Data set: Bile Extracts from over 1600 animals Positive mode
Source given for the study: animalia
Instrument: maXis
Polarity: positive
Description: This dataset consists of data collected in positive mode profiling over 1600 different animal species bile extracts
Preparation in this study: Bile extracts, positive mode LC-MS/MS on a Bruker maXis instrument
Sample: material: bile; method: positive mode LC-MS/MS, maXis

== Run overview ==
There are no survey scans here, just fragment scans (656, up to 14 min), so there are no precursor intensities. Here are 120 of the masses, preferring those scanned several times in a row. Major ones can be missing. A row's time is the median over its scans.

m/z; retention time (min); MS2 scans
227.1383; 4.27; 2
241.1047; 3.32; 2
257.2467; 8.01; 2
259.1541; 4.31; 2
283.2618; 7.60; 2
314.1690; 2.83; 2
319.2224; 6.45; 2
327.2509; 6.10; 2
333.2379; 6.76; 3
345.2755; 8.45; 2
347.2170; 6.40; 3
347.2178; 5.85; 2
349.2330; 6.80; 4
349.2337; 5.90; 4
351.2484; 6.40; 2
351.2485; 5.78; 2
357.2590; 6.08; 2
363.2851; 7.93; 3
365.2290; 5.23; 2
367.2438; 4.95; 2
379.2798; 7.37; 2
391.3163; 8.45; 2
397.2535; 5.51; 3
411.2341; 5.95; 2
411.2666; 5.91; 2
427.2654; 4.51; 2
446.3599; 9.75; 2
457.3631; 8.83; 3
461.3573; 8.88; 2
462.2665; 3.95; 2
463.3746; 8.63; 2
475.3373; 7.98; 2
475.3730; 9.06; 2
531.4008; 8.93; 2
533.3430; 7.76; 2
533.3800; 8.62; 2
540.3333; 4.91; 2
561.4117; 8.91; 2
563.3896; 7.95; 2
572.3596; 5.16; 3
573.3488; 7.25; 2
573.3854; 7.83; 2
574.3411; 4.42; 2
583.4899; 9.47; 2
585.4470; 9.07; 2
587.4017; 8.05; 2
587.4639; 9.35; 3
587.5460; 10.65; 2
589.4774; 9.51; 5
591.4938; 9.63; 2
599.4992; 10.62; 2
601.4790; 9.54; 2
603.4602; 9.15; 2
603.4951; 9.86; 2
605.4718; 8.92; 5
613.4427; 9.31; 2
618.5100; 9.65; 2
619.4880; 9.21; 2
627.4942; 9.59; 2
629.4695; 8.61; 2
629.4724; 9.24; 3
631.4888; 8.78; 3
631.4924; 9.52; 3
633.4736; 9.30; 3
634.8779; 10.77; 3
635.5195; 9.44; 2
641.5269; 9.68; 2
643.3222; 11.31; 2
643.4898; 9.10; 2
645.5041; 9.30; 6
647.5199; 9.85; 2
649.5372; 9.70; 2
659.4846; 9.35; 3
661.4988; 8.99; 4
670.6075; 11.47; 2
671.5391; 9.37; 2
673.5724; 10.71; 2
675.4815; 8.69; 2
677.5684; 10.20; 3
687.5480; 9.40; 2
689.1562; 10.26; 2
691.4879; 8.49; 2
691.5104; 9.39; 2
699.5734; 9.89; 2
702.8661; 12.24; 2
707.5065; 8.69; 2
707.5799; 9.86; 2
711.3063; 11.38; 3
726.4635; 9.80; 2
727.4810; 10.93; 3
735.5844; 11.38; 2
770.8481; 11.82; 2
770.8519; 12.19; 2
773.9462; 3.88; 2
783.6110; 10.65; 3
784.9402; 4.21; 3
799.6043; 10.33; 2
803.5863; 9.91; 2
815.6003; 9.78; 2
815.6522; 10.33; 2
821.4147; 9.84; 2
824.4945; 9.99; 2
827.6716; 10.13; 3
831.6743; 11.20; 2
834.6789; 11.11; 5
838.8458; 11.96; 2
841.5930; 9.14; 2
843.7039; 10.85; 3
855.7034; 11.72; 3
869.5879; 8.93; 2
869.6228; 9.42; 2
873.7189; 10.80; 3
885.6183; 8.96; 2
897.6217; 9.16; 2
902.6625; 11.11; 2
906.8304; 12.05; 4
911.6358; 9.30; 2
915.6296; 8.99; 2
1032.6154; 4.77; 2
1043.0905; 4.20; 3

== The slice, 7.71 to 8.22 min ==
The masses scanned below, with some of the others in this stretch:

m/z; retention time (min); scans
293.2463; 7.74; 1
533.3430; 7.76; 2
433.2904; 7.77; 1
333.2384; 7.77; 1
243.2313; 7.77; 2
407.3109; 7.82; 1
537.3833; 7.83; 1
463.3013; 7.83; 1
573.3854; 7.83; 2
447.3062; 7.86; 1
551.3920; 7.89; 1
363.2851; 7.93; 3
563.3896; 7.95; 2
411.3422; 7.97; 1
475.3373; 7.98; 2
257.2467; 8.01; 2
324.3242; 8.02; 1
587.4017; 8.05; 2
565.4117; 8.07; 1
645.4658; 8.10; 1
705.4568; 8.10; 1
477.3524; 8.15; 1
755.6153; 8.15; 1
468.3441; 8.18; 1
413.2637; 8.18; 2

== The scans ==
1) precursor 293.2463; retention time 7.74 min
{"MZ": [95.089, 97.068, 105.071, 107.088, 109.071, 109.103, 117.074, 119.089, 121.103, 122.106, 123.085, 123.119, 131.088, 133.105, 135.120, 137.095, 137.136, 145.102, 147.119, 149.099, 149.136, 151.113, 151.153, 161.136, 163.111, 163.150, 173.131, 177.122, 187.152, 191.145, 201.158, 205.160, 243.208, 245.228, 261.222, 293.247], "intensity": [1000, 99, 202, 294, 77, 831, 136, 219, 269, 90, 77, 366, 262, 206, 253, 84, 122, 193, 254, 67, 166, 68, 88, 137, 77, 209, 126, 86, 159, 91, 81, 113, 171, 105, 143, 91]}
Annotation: Composition C19H33O2+; not identified further. This scan alone may not settle the call. Much of the strong signal is not assigned to this ion.

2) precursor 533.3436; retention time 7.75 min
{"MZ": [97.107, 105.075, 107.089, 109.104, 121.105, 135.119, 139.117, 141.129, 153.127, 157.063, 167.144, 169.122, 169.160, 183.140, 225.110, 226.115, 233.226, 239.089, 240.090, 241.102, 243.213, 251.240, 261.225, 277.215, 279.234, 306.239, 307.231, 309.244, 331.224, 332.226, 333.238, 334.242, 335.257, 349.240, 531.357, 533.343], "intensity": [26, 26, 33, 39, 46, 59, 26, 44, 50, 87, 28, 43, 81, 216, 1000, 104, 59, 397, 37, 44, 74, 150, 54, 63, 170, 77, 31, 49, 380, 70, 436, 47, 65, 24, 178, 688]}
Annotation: Ion C29H50NaO7+, likely [M+Na]+ of C29H50O7; structure open. This scan alone may not settle the call. Confidence 0.72.
Annotated peaks: 141.129 C9H17O+; 169.122 C10H17O2+; 169.160 C11H21O+; 183.140 C11H19O2+; 243.213 C18H27+; 279.234 C18H31O2+; 309.244 C19H33O3+; 533.343 C29H50NaO7+ (precursor)

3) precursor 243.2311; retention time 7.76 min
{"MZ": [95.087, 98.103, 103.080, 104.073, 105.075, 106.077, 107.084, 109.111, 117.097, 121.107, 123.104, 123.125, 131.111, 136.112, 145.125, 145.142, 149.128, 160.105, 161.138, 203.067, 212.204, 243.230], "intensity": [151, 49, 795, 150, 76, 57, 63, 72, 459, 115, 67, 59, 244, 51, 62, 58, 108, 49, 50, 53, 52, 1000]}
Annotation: Composition C15H31O2+; not identified further. This scan alone may not settle the call. Much of the strong signal is not assigned to this ion.

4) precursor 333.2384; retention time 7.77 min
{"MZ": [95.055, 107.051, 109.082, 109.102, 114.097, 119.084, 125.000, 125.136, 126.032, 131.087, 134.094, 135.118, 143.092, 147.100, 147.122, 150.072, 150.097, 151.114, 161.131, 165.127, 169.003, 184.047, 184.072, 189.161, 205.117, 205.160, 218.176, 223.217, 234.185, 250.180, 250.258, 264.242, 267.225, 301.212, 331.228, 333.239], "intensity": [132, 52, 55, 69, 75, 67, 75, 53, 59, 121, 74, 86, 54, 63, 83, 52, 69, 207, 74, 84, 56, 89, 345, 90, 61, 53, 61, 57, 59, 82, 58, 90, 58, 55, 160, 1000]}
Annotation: Neutral losses: CH4O to 301.212. Small ions: 135.118 C10H15+, 109.102 C8H13+.

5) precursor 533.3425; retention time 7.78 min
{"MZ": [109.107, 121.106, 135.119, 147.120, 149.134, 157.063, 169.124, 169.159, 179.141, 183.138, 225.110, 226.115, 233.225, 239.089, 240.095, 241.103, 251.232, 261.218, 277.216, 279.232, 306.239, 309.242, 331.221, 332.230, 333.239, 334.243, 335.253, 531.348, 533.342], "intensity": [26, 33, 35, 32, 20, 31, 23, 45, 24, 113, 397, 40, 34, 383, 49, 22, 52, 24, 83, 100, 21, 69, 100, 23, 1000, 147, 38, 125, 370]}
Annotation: Ion C29H50NaO7+, likely [M+Na]+ of C29H50O7; structure open. This scan alone may not settle the call. Confidence 0.71.
Annotated peaks: 169.159 C11H21O+; 183.138 C11H19O2+; 251.232 C15H32NaO+; 331.221 C19H32NaO3+; 533.342 C29H50NaO7+ (precursor)

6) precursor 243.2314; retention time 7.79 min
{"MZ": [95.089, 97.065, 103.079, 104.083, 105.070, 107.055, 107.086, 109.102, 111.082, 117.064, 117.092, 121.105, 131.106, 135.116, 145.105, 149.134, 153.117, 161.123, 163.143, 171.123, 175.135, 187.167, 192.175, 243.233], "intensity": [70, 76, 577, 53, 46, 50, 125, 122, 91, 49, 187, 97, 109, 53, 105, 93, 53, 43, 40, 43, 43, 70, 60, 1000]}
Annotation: Composition C15H31O2+; not identified further.

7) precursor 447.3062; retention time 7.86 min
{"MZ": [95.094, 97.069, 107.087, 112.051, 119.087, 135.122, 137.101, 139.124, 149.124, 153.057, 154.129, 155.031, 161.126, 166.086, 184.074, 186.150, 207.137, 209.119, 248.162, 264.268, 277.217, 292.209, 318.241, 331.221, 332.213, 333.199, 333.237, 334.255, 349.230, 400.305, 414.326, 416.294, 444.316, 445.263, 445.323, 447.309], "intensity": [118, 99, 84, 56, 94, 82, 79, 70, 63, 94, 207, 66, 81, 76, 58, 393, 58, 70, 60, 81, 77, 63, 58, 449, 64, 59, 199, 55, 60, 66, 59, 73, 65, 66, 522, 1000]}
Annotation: Small ions: 139.124 C8H15N2+, 107.087 C8H11+.

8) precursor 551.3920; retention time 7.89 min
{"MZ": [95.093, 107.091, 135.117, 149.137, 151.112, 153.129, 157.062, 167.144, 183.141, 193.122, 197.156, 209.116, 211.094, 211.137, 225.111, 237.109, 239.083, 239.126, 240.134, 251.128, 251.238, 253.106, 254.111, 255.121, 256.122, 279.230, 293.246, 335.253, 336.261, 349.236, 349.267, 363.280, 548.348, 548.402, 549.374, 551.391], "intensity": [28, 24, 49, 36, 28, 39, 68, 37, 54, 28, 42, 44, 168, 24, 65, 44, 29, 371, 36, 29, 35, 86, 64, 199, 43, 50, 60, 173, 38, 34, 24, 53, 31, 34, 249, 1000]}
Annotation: Best ion formula, uncertain: C30H56NaO7+.
Annotated peaks: 135.117 C10H15+; 151.112 C10H15O+; 167.144 C11H19O+; 193.122 C12H17O2+; 237.109 C11H18NaO4+; 251.238 C17H31O+; 335.253 C19H36NaO3+; 349.236 C19H34NaO4+; 349.267 C20H38NaO3+; 551.391 C30H56NaO7+ (precursor)

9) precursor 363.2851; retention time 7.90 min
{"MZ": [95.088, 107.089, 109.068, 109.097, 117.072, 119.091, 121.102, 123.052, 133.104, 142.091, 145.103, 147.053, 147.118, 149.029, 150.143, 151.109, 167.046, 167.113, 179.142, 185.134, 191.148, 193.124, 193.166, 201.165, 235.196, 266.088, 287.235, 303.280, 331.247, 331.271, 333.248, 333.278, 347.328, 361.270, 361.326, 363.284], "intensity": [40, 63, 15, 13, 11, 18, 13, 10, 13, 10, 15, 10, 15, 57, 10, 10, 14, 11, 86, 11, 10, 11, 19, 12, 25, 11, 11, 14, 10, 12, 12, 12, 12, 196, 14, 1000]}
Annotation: Composition C21H40NaO3+; not identified further. This scan alone may not settle the call.

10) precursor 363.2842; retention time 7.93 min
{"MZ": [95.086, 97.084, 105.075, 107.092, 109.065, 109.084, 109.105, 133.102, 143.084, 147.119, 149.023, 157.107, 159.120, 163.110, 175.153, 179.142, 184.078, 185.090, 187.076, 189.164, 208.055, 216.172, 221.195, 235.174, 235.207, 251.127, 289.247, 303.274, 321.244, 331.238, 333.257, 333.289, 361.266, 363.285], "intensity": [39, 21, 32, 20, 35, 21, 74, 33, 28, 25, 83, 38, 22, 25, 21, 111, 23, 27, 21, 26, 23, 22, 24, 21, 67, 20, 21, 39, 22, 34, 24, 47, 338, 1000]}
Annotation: Best ion formula, uncertain: C21H40NaO3+. This scan alone may not settle the call.

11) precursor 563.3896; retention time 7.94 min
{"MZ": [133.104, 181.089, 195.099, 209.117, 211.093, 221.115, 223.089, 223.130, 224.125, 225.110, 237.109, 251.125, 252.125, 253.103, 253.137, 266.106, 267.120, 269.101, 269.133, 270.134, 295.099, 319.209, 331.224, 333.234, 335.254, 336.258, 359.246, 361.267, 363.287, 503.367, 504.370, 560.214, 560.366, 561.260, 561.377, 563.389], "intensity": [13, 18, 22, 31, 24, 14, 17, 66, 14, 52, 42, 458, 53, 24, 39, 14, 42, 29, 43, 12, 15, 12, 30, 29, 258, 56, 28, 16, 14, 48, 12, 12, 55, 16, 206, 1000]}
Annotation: Neutral losses: C2H4O2 to 503.367. Formula candidates: C28H55N2O9+, score 0.09.

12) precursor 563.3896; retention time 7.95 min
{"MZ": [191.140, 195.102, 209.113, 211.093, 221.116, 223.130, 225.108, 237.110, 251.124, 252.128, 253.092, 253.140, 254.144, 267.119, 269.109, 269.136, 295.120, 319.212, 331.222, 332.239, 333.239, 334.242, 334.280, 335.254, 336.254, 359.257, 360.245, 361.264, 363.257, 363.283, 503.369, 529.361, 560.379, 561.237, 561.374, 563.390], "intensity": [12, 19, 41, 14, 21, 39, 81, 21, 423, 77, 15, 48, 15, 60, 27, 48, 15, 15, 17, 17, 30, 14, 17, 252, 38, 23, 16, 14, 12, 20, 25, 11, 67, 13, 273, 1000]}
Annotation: Formula candidates: C28H55N2O9+, score 0.09.

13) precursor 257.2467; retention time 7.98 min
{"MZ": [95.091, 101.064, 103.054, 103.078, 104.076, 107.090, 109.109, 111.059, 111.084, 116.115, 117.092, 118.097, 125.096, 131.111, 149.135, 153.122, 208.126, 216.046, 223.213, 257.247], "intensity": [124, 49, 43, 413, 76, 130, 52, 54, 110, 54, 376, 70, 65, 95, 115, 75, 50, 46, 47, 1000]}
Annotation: Ion C16H33O2+, likely [M+H]+ of C16H32O2; structure open.

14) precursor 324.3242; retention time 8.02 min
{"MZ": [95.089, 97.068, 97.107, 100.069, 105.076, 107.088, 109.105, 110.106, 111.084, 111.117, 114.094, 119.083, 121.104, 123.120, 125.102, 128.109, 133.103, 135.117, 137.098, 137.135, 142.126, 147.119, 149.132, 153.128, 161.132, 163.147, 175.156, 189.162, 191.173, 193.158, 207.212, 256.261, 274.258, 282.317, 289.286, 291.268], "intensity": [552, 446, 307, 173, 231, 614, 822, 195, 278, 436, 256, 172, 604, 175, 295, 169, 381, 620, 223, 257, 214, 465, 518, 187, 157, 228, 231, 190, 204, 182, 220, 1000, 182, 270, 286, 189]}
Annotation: Best ion formula, uncertain: C21H42NO+. Much of the strong signal is not assigned to this ion.

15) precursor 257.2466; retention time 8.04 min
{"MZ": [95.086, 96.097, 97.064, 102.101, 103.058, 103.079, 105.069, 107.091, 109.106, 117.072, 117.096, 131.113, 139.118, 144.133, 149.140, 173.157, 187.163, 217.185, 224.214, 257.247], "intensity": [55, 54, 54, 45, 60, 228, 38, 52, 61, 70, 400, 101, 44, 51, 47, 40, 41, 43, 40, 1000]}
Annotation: Best ion formula, uncertain: C16H33O2+. This scan alone may not settle the call.

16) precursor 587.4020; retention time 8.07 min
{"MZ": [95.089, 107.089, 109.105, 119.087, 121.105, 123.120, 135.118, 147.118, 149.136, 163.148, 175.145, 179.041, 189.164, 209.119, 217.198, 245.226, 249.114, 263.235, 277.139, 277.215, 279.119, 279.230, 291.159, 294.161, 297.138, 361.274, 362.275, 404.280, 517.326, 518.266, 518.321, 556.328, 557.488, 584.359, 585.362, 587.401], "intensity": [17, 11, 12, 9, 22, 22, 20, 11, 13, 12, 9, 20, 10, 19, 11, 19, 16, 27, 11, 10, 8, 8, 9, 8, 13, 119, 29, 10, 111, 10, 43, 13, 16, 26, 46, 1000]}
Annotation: Small ions: 135.118 C10H15+.

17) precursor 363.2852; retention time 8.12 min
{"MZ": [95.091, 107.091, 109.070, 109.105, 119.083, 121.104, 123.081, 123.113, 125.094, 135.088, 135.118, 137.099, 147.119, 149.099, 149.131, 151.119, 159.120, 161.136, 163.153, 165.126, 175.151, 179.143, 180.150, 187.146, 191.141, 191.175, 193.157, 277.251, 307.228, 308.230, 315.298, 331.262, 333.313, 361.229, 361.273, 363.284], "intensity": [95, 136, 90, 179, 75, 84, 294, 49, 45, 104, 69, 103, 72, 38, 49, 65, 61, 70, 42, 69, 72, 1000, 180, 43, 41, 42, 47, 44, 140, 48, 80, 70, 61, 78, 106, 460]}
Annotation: Small ions: 135.118 C10H15+. Formula candidates: C23H39O3+, score 0.11.

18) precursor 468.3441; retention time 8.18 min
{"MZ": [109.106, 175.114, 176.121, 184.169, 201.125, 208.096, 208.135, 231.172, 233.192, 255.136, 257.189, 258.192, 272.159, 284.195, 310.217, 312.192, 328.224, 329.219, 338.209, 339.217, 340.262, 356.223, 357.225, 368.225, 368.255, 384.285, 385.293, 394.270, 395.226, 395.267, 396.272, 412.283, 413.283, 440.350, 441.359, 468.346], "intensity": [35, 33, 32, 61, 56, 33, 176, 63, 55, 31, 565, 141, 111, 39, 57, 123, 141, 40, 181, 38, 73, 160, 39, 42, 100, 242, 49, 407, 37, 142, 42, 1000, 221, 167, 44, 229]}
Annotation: Neutral losses: CO to 440.350, C4H8 to 412.283. Formula candidates: C23H51NO6P+, score 0.38.

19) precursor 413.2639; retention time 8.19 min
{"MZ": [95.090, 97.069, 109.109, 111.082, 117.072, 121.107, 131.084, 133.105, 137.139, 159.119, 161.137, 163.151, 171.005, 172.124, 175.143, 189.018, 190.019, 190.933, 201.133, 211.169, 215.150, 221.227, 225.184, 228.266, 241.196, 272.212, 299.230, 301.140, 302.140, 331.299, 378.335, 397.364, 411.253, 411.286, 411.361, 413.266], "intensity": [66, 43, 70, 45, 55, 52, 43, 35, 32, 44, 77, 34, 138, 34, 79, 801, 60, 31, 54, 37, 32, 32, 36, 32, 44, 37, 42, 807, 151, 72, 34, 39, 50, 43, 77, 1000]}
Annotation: [M+Na]+ of C24H38O4; a weak lead is Dioctyl Phthalate, CCCCCCCCOC(=O)c1ccccc1C(=O)OCCCCCCCC or something close to it.

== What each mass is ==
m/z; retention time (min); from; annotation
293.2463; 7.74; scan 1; probably C19H33O2+ (the spectrum may be mixed)
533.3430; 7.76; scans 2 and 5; probably C29H50O7 [M+Na]+
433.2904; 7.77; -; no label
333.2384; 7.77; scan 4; no label
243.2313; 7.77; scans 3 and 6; probably C15H31O2+ (the spectrum may be mixed)
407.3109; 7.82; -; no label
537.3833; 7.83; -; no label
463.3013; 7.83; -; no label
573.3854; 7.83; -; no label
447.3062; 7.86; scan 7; no label
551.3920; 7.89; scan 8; tentatively C30H56NaO7+
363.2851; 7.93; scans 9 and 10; probably C21H40NaO3+
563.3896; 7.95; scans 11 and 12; no label
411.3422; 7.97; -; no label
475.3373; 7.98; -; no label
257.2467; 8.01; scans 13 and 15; probably C16H32O2 [M+H]+
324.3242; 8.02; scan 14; tentatively C21H42NO+ (the spectrum may be mixed)
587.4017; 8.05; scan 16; no label
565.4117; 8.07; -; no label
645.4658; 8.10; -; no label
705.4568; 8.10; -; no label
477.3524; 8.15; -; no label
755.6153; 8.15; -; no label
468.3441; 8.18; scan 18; no label
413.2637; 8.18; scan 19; tentatively Dioctyl Phthalate or an isomer, C24H38O4 [M+Na]+, usually a lab contaminant